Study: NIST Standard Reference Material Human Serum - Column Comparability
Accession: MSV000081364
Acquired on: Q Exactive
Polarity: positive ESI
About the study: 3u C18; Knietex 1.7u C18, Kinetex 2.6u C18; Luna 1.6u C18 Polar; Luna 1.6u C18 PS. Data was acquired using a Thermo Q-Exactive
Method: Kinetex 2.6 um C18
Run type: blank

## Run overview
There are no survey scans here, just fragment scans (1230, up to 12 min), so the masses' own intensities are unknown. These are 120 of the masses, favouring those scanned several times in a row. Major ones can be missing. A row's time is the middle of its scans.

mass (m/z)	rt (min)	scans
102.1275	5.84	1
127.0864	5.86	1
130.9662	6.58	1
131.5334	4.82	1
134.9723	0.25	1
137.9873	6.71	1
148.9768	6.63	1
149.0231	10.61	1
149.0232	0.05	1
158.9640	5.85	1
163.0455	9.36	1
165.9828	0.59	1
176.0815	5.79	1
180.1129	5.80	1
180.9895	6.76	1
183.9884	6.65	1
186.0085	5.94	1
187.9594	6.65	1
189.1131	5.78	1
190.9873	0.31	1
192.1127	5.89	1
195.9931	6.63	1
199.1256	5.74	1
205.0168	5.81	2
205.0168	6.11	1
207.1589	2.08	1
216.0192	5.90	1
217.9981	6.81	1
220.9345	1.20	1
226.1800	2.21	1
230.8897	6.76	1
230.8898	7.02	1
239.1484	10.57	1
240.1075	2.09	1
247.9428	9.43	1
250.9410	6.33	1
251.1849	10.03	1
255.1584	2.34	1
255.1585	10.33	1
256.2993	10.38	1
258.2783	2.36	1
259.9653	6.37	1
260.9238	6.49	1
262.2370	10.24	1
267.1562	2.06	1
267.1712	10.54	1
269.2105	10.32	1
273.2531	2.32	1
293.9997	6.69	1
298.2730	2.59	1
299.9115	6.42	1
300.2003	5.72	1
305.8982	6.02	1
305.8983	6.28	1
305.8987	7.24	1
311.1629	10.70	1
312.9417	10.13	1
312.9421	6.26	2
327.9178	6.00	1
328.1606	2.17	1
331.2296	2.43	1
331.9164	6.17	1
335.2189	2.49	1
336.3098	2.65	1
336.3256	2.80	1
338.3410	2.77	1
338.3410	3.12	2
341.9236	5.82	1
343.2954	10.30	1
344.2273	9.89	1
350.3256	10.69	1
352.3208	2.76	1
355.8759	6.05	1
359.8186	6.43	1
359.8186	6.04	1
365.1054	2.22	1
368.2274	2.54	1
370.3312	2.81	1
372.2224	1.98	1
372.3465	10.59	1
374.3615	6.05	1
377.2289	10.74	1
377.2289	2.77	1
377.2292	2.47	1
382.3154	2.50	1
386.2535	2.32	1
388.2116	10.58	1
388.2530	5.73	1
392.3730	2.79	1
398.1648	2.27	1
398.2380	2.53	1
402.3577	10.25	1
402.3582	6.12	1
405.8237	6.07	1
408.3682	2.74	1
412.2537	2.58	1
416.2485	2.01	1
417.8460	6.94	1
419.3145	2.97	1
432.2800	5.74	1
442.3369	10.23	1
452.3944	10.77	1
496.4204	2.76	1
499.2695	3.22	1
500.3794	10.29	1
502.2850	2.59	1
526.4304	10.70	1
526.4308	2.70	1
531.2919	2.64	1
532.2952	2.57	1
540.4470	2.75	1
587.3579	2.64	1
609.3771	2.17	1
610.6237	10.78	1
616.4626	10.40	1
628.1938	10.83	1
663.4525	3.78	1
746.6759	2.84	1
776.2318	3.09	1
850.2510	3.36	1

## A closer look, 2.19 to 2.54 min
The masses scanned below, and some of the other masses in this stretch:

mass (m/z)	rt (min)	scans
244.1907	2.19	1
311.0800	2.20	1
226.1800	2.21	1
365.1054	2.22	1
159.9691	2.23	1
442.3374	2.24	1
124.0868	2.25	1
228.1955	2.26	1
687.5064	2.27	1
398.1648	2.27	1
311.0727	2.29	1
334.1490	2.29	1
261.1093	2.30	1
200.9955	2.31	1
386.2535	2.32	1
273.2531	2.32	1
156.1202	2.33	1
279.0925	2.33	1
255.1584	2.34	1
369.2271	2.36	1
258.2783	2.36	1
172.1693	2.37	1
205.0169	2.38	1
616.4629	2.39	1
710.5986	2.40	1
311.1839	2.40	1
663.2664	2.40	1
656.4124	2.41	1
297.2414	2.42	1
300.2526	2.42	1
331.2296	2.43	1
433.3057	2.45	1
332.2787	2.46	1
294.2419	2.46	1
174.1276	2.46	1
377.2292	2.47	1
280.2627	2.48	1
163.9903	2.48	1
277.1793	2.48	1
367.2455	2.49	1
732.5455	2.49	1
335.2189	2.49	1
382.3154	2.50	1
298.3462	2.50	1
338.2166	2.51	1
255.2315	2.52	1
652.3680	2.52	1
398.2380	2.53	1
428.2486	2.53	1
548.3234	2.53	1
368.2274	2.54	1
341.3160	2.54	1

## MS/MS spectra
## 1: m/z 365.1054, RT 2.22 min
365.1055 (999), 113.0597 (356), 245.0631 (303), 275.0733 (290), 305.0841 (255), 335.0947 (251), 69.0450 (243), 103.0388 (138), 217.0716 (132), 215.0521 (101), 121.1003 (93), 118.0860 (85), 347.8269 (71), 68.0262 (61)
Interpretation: Tentatively Melibiose, OCC1OC(OCC2OC(O)C(O)C(O)C2O)C(O)C(O)C1O or a related isomer (C12H22O11, [M+Na]+).
Ranked candidates for C12H22O11 [M+Na]+: Melibiose, OCC1OC(OCC2OC(O)C(O)C(O)C2O)C(O)C(O)C1O: 7% | CC(=O)OCOCOCOCOCOCOCOCOC(C)=O: 7% | other: 86%
Assigned peaks: m/z 103.0388 C4H7O3+ | m/z 113.0597 C6H9O2+ | m/z 121.1003 C9H13+ | m/z 215.0521 C7H12NaO6+ (C5H10O5 lost) | m/z 217.0716 C9H13O6+ | m/z 245.0631 C8H14NaO7+ (C4H8O4 lost) | m/z 275.0733 C9H16NaO8+ (C3H6O3 lost) | m/z 305.0841 C10H18NaO9+ (C2H4O2 lost) | m/z 335.0947 C11H20NaO10+ (CH2O lost) | m/z 365.1055 C12H22NaO11+ (precursor)

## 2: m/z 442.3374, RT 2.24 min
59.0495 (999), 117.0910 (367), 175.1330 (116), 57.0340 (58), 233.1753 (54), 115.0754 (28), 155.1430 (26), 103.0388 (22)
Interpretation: [M+NH4]+ of C21H44O8: PPG (7), CC(O)COC(C)COC(C)COC(C)COC(C)COC(C)COC(C)CO, or an isomer much like it. Class: Organooxygen compounds.
Ranked candidates for C21H44O8 [M+NH4]+: PPG (7), CC(O)COC(C)COC(C)COC(C)COC(C)COC(C)COC(C)CO: 43% | CC(O)COCC(C)OCC(C)OCC(C)OCC(C)OCC(C)OCC(C)O: 3% | other: 54%
Assigned peaks: m/z 57.0340 C3H5O+ | m/z 59.0495 C3H7O+ | m/z 117.0910 C6H13O2+ | m/z 175.1330 C9H19O3+ | m/z 233.1753 C12H25O4+

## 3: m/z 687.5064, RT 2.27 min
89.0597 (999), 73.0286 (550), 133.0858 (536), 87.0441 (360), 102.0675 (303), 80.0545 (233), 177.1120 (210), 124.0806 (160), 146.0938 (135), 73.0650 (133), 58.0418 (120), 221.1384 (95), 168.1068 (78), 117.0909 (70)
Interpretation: No formula scored well. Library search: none.

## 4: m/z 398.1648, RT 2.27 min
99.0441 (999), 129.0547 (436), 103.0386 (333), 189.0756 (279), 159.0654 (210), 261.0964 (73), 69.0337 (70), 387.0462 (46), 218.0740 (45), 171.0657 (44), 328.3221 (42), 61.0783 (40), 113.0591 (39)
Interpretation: Ranked ion formulas (unconfirmed): C15H28NO11+ 0.83. Assuming C15H28NO11+: assigned ions: 261.0964 C11H17O7+, 189.0756 C8H13O5+, 171.0657 C8H11O4+, 159.0654 C7H11O4+, 129.0547 C6H9O3+, 103.0386 C4H7O3+, 99.0441 C5H7O2+, 69.0337 C4H5O+. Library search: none.

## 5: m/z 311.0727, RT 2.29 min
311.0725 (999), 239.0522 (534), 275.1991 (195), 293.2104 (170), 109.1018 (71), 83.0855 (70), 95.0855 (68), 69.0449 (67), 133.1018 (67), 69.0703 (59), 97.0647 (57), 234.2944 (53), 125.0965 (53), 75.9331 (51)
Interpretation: Ion formula probably C10H19N2O5S2+. The call may need more than this one scan.
Ranked candidates for C10H18N2O5S2 [M+H]+: CSCSCC(NC(=O)CCC(N)C(=O)O)C(=O)O (in silico): 14% | other: 86%
Assigned peaks: m/z 69.0449 C3H5N2+ | m/z 69.0703 C5H9+ | m/z 83.0855 C6H11+ | m/z 95.0855 C7H11+ | m/z 97.0647 C6H9O+ | m/z 109.1018 C8H13+ | m/z 125.0965 C8H13O+ (C2H6N2O4S2 lost) | m/z 133.1018 C10H13+ | m/z 239.0522 C7H15N2O3S2+ (C3H4O2 lost) | m/z 311.0725 C10H19N2O5S2+ (precursor)

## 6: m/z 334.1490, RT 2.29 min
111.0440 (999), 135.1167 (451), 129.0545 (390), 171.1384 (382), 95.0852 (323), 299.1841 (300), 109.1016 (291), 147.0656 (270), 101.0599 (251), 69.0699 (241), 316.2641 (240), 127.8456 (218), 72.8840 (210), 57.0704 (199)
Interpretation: Ranked ion formulas (unconfirmed): C14H24NO8+ 0.71. If right, neutral C14H20O8, [M+NH4]+. Assuming C14H24NO8+: fragment formulas: 171.1384 C10H19O2+, 147.0656 C6H11O4+, 135.1167 C10H15+, 129.0545 C6H9O3+, 111.0440 C6H7O2+, 109.1016 C8H13+, 101.0599 C5H9O2+, 95.0852 C7H11+, 69.0699 C5H9+, 57.0704 C4H9+. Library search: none.

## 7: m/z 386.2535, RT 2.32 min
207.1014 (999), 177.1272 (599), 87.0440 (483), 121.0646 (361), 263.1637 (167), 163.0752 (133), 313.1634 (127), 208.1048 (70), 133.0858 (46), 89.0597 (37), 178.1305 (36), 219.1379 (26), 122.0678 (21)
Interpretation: Likely Cc1cc(CCC(=O)OCCOCCOCCO)cc(C(C)(C)C)c1O (C20H32O6, [M+NH4]+). Class: Benzene and substituted derivatives.
Ranked candidates for C20H32O6 [M+NH4]+: Cc1cc(CCC(=O)OCCOCCOCCO)cc(C(C)(C)C)c1O: 80% | other: 20%
Assigned peaks: m/z 87.0440 C4H7O2+ | m/z 121.0646 C8H9O+ | m/z 133.0858 C6H13O3+ (*CCOCCOCCO) | m/z 163.0752 C10H11O2+ | m/z 177.1272 C12H17O+ (*Cc1cc(C)c(O)c(C(C)(C)C)c1) | m/z 207.1014 C12H15O3+ | m/z 313.1634 C16H25O6+ (*c1cc(CCC(=O)OCCOCCOCCO)cc(C)c1O)

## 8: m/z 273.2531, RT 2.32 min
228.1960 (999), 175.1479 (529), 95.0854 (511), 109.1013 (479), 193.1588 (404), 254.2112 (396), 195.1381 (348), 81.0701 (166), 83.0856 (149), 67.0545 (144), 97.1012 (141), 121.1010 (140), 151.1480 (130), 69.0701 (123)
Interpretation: Neutral losses: C2H7N to 228.1960. Ranked ion formulas (unconfirmed): C15H33N2O2+ 0.09. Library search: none.

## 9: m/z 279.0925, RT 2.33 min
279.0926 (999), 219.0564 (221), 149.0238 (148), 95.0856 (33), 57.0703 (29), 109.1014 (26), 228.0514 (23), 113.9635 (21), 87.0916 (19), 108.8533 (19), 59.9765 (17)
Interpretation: Composition C18H16OP+; not identified further.

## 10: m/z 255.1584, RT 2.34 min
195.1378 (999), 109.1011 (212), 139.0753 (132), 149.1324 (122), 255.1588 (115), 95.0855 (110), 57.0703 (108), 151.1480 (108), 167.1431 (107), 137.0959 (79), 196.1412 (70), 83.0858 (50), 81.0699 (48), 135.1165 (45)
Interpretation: C14H23O4+; most likely C14H22O4 as [M+H]+. No structure assigned.
Assigned peaks: m/z 57.0703 C4H9+ (C10H14O4 lost) | m/z 81.0699 C6H9+ (C8H14O4 lost) | m/z 83.0858 C6H11+ (C8H12O4 lost) | m/z 95.0855 C7H11+ (C7H12O4 lost) | m/z 109.1011 C8H13+ (C6H10O4 lost) | m/z 135.1165 C10H15+ (C4H8O4 lost) | m/z 137.0959 C9H13O+ (C5H10O3 lost) | m/z 139.0753 C8H11O2+ (C6H12O2 lost) | m/z 149.1324 C11H17+ (C3H6O4 lost) | m/z 151.1480 C11H19+ (C3H4O4 lost) | m/z 167.1431 C11H19O+ (C3H4O3 lost) | m/z 195.1378 C12H19O2+ (C2H4O2 lost) | m/z 255.1588 C14H23O4+ (precursor)

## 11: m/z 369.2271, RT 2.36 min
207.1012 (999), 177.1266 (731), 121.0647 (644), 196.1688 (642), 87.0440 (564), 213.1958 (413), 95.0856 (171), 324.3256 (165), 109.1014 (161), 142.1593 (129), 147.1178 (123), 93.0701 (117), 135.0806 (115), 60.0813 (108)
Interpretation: Composition C20H33O6+; not identified further. Another ion of the same compound would help confirm this.
Assigned peaks: m/z 87.0440 C4H7O2+ | m/z 93.0701 C7H9+ | m/z 95.0856 C7H11+ | m/z 109.1014 C8H13+ | m/z 121.0647 C8H9O+ | m/z 135.0806 C9H11O+ | m/z 177.1266 C12H17O+ (C8H16O5 lost) | m/z 207.1012 C12H15O3+ (C8H18O3 lost)

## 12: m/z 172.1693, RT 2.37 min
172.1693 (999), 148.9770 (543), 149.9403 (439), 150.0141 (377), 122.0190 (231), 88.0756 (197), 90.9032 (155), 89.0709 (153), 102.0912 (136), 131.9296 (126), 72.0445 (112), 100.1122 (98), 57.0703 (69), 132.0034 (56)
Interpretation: C10H22NO+; most likely C10H21NO as [M+H]+. No structure assigned. Much of the strong signal is not assigned to this ion.

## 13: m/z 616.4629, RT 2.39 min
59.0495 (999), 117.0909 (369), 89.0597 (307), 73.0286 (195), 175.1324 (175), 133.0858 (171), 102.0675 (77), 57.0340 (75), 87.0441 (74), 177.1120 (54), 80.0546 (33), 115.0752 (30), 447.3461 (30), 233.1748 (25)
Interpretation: [M+NH4]+ of C30H62O11: PPG (10), CC(O)COC(C)COC(C)COC(C)COC(C)COC(C)COC(C)COC(C)COC(C)COC(C)CO, or an isomer much like it. Class: Organooxygen compounds.
Ranked candidates for C30H62O11 [M+NH4]+: PPG (10), CC(O)COC(C)COC(C)COC(C)COC(C)COC(C)COC(C)COC(C)COC(C)COC(C)CO: 46% | CC(O)COC(C)COC(C)COC(C)COC(C)COCC(C)OCC(C)OCC(C)OCC(C)OCC(C)O: 6% | other: 48%
Assigned peaks: m/z 57.0340 C3H5O+ | m/z 59.0495 C3H7O+ | m/z 73.0286 C3H5O2+ | m/z 87.0441 C4H7O2+ | m/z 89.0597 C4H9O2+ | m/z 117.0909 C6H13O2+ | m/z 133.0858 C6H13O3+ | m/z 175.1324 C9H19O3+ | m/z 177.1120 C8H17O4+

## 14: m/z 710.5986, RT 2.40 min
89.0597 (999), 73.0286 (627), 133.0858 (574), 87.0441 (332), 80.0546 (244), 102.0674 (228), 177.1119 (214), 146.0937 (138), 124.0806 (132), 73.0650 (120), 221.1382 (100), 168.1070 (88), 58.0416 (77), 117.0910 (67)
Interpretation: No formula scored well. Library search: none.

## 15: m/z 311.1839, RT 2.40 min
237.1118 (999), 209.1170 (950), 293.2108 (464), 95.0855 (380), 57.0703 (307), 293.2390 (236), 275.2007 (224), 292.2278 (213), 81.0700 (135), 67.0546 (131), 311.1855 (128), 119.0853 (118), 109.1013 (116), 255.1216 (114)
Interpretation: Neutral losses: C4H8 to 255.1216. No formula scored well. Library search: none.

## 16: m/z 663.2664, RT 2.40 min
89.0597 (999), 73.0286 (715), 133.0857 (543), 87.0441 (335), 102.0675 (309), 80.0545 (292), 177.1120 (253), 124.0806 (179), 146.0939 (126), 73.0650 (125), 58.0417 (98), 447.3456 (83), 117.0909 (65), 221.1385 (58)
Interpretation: No formula scored well. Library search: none.

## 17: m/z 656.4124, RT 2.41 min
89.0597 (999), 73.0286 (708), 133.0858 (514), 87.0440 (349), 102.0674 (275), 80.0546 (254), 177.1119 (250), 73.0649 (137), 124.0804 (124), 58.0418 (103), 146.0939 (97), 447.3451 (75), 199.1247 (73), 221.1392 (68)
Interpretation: No formula scored well. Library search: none.

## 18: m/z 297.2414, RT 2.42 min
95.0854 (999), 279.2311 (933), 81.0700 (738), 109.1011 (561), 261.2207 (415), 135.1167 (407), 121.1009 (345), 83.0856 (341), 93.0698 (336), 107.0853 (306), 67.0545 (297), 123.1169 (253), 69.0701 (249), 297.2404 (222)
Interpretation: Composition C18H33O3+; not identified further.
Assigned peaks: m/z 67.0545 C5H7+ | m/z 69.0701 C5H9+ | m/z 81.0700 C6H9+ | m/z 83.0856 C6H11+ | m/z 93.0698 C7H9+ | m/z 95.0854 C7H11+ | m/z 107.0853 C8H11+ (C10H22O3 lost) | m/z 109.1011 C8H13+ (C10H20O3 lost) | m/z 121.1009 C9H13+ (C9H20O3 lost) | m/z 123.1169 C9H15+ (C9H18O3 lost) | m/z 135.1167 C10H15+ (C8H18O3 lost) | m/z 261.2207 C18H29O+ (2 H2O lost) | m/z 279.2311 C18H31O2+ (H2O lost) | m/z 297.2404 C18H33O3+ (precursor)

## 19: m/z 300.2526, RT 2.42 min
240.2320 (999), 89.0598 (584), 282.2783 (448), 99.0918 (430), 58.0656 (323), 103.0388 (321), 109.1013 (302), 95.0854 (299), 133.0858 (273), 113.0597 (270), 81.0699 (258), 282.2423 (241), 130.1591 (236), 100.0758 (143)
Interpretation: Composition C17H34NO3+; not identified further.
Assigned peaks: m/z 58.0656 C3H8N+ | m/z 81.0699 C6H9+ | m/z 95.0854 C7H11+ | m/z 100.0758 C5H10NO+ | m/z 103.0388 C4H7O3+ (C13H27N lost) | m/z 109.1013 C8H13+ (C9H21NO3 lost) | m/z 113.0597 C6H9O2+ (C11H25NO lost) | m/z 130.1591 C8H20N+ (C9H14O3 lost) | m/z 240.2320 C15H30NO+ (C2H4O2 lost) | m/z 282.2423 C17H32NO2+ (H2O lost)

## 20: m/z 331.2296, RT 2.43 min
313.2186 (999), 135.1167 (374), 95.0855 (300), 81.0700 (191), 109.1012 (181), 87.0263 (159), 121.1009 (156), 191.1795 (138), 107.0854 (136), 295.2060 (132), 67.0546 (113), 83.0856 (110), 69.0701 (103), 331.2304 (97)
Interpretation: C18H35O3S+; most likely C18H34O3S as [M+H]+. No structure assigned.
Ranked candidates for C18H34O3S [M+H]+: O=C(O)CCCCCCCC1CCC(CCCCCCO)S1 (in silico): 7% | 8-[3-[(2R)-2-hydroxyoctyl]thiiran-2-yl]octanoic acid, CCCCCCC(O)CC1SC1CCCCCCCC(=O)O: 4% | other: 89%
Assigned peaks: m/z 67.0546 C5H7+ | m/z 69.0701 C5H9+ | m/z 81.0700 C6H9+ | m/z 83.0856 C6H11+ | m/z 87.0263 C4H7S+ | m/z 95.0855 C7H11+ | m/z 107.0854 C8H11+ | m/z 109.1012 C8H13+ | m/z 121.1009 C9H13+ | m/z 135.1167 C10H15+ | m/z 191.1795 C14H23+ | m/z 313.2186 C18H33O2S+ (H2O lost) | m/z 331.2304 C18H35O3S+ (precursor)

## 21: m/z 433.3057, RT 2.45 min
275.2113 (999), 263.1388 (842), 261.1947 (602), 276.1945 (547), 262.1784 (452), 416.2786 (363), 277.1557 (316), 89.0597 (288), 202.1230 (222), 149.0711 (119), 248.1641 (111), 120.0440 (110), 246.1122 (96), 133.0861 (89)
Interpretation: The ion is best explained as C25H41N2O4+.
Assigned peaks: m/z 120.0440 C7H6NO+ | m/z 149.0711 C8H9N2O+ | m/z 202.1230 C13H16NO+ | m/z 246.1122 C14H16NO3+ (C11H25NO lost) | m/z 248.1641 C15H22NO2+ (C10H19NO2 lost) | m/z 261.1947 C16H25N2O+ (C9H16O3 lost) | m/z 262.1784 C16H24NO2+ (C9H17NO2 lost) | m/z 263.1388 C14H19N2O3+ (C11H22O lost) | m/z 275.2113 C17H27N2O+ (C8H14O3 lost) | m/z 276.1945 C17H26NO2+ (C8H15NO2 lost) | m/z 277.1557 C15H21N2O3+ (C10H20O lost) | m/z 416.2786 C25H38NO4+ (NH3 lost)

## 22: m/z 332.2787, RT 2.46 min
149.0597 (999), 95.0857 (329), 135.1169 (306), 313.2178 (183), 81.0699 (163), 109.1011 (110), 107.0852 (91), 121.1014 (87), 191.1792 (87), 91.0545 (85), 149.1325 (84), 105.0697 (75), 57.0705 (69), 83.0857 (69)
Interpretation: Ion formula probably C18H38NO4+.

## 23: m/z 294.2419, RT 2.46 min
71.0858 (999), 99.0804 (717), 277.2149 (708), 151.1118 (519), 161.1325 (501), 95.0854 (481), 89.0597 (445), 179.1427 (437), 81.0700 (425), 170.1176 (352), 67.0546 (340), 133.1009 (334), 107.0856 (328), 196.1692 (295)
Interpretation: Composition C18H32NO2+; not identified further.
Assigned peaks: m/z 67.0546 C5H7+ | m/z 71.0858 C5H11+ | m/z 81.0700 C6H9+ | m/z 95.0854 C7H11+ (C11H21NO2 lost) | m/z 99.0804 C6H11O+ (C12H21NO lost) | m/z 107.0856 C8H11+ (C10H21NO2 lost) | m/z 133.1009 C10H13+ (C8H19NO2 lost) | m/z 151.1118 C10H15O+ (C8H17NO lost) | m/z 161.1325 C12H17+ (C6H15NO2 lost) | m/z 170.1176 C9H16NO2+ (C9H16 lost) | m/z 179.1427 C12H19O+ (C6H13NO lost) | m/z 196.1692 C12H22NO+ (C6H10O lost) | m/z 277.2149 C18H29O2+ (NH3 lost)

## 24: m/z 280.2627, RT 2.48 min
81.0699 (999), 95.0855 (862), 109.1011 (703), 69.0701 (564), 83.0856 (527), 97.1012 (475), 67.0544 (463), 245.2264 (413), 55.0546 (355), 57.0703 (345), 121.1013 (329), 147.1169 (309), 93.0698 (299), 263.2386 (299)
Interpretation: A weak lead: FA 18:2 amide, C18H33NO, [M+H]+.
Assigned peaks: m/z 55.0546 C4H7+ | m/z 57.0703 C4H9+ | m/z 67.0544 C5H7+ | m/z 69.0701 C5H9+ | m/z 81.0699 C6H9+ (C12H25NO lost) | m/z 83.0856 C6H11+ (C12H23NO lost) | m/z 93.0698 C7H9+ (C11H25NO lost) | m/z 95.0855 C7H11+ (C11H23NO lost) | m/z 97.1012 C7H13+ (C11H21NO lost) | m/z 109.1011 C8H13+ (C10H21NO lost) | m/z 121.1013 C9H13+ (C9H21NO lost) | m/z 147.1169 C11H15+ | m/z 245.2264 C18H29+ (H2O + NH3 lost)

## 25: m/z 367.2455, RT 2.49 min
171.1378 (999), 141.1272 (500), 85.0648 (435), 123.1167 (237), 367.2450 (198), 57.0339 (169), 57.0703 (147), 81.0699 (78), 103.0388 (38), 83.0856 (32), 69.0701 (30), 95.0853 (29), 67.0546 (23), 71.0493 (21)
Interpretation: Ranked ion formulas (unconfirmed): C21H35O5+ 0.35; C19H36NaO5+ 0.10. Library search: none.

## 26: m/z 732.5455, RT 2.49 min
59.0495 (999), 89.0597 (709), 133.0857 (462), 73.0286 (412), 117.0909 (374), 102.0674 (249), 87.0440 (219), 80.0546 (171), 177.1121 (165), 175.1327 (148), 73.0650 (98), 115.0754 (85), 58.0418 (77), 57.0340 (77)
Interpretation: Ion formula probably C36H78NO13+.
Ranked candidates for C36H74O13 [M+NH4]+: PPG (12), CC(O)COC(C)COC(C)COC(C)COC(C)COC(C)COC(C)COC(C)COC(C)COC(C)COC(C)COC(C)CO: 31% | CCCCCCCCCCCCOCCOCCOCCOCCOCCOCCOCCOCCOCCOCCOCCOCCO: 3% | other: 66%
Assigned peaks: m/z 57.0340 C3H5O+ | m/z 59.0495 C3H7O+ | m/z 73.0286 C3H5O2+ | m/z 73.0650 C4H9O+ | m/z 87.0440 C4H7O2+ | m/z 89.0597 C4H9O2+ | m/z 115.0754 C6H11O2+ | m/z 117.0909 C6H13O2+ | m/z 133.0857 C6H13O3+ | m/z 175.1327 C9H19O3+ | m/z 177.1121 C8H17O4+

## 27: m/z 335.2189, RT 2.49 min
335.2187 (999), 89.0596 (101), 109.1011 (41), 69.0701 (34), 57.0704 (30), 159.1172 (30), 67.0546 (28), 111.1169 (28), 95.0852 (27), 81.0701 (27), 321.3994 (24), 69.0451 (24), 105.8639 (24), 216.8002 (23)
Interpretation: Ion formula probably C18H32NaO4+.
Assigned peaks: m/z 57.0704 C4H9+ | m/z 67.0546 C5H7+ | m/z 69.0701 C5H9+ | m/z 81.0701 C6H9+ | m/z 95.0852 C7H11+ | m/z 109.1011 C8H13+ | m/z 111.1169 C8H15+ | m/z 159.1172 C12H15+ | m/z 335.2187 C18H32NaO4+ (precursor)

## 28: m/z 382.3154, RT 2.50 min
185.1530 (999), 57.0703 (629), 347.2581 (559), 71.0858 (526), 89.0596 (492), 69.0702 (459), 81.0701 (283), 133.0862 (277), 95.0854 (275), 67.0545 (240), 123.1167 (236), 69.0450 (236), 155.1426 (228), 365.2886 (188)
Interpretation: Neutral losses: NH3 to 365.2886. No formula scored well. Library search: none.

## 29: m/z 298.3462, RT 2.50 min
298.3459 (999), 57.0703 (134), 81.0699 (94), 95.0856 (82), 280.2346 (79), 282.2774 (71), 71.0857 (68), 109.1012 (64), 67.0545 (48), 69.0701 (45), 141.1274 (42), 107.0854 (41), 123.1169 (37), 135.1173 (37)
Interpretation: Ion formula probably C20H44N+. This scan alone may not settle the call.

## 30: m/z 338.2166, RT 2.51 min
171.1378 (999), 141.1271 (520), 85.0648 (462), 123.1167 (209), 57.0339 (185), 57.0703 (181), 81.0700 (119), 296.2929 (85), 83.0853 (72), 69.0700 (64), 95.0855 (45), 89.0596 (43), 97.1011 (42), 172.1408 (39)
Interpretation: C15H32NO7+; most likely C15H28O7 as [M+NH4]+. No structure assigned.
Assigned peaks: m/z 57.0339 C3H5O+ | m/z 57.0703 C4H9+ | m/z 69.0700 C5H9+ | m/z 81.0700 C6H9+ | m/z 83.0853 C6H11+ | m/z 85.0648 C5H9O+ | m/z 89.0596 C4H9O2+ | m/z 95.0855 C7H11+ | m/z 97.1011 C7H13+ | m/z 123.1167 C9H15+ | m/z 141.1271 C9H17O+ (C6H15NO6 lost) | m/z 171.1378 C10H19O2+ (C5H13NO5 lost)

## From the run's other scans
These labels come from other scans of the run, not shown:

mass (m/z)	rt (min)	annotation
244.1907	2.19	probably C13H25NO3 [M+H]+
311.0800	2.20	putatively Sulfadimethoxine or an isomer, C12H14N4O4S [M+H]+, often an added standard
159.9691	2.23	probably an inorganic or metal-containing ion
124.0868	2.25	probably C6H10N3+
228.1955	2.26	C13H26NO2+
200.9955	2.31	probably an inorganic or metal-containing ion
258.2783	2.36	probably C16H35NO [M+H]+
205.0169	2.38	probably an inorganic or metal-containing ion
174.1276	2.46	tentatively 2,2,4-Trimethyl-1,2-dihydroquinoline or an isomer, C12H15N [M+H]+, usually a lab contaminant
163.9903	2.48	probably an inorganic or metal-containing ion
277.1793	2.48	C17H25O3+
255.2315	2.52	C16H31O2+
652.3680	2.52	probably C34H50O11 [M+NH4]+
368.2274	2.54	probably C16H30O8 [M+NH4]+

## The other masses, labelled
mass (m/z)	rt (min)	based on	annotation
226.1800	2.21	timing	probably [M+H-H2O]+ of the molecule that gives 244.1907 (C13H25NO3)
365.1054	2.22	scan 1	tentatively Melibiose or an isomer, C12H22O11 [M+Na]+
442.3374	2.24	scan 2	PPG (7) or an isomer, C21H44O8 [M+NH4]+, usually a lab contaminant
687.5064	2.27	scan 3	unlabelled
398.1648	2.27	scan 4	unlabelled
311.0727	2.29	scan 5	tentatively C10H19N2O5S2+
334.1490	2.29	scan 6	unlabelled
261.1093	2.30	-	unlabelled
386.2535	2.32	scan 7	likely Cc1cc(CCC(=O)OCCOCCOCCO)cc(C(C)(C)C)c1O, C20H32O6 [M+NH4]+, usually a lab contaminant
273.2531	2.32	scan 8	unlabelled
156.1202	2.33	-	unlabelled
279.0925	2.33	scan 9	probably C18H16OP+
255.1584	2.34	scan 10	probably C14H22O4 [M+H]+
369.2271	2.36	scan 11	probably C20H33O6+
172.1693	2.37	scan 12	probably C10H21NO [M+H]+ (the spectrum may be mixed)
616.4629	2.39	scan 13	PPG (10) or an isomer, C30H62O11 [M+NH4]+, usually a lab contaminant
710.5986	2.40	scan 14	unlabelled
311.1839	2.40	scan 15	unlabelled
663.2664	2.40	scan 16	unlabelled
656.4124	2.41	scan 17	unlabelled
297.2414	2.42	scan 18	C18H33O3+
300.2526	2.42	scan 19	C17H34NO3+
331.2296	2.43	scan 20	probably C18H34O3S [M+H]+
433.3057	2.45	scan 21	C25H41N2O4+
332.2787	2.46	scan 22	tentatively C18H38NO4+
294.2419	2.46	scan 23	C18H32NO2+
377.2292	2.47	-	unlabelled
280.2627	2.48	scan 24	tentatively FA 18:2 amide, C18H33NO [M+H]+
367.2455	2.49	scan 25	unlabelled
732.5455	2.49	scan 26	tentatively C36H78NO13+
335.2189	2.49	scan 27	tentatively C18H32NaO4+
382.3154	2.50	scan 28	unlabelled
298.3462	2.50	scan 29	tentatively C20H44N+
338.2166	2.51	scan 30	probably C15H28O7 [M+NH4]+
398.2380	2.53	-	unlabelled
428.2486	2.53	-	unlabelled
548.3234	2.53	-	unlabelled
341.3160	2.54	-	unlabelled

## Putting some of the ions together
- At 2.19 min, 2 masses probably come from one molecule, C13H25NO3: 244.1907 [M+H]+ and 226.1800 [M+H-H2O]+.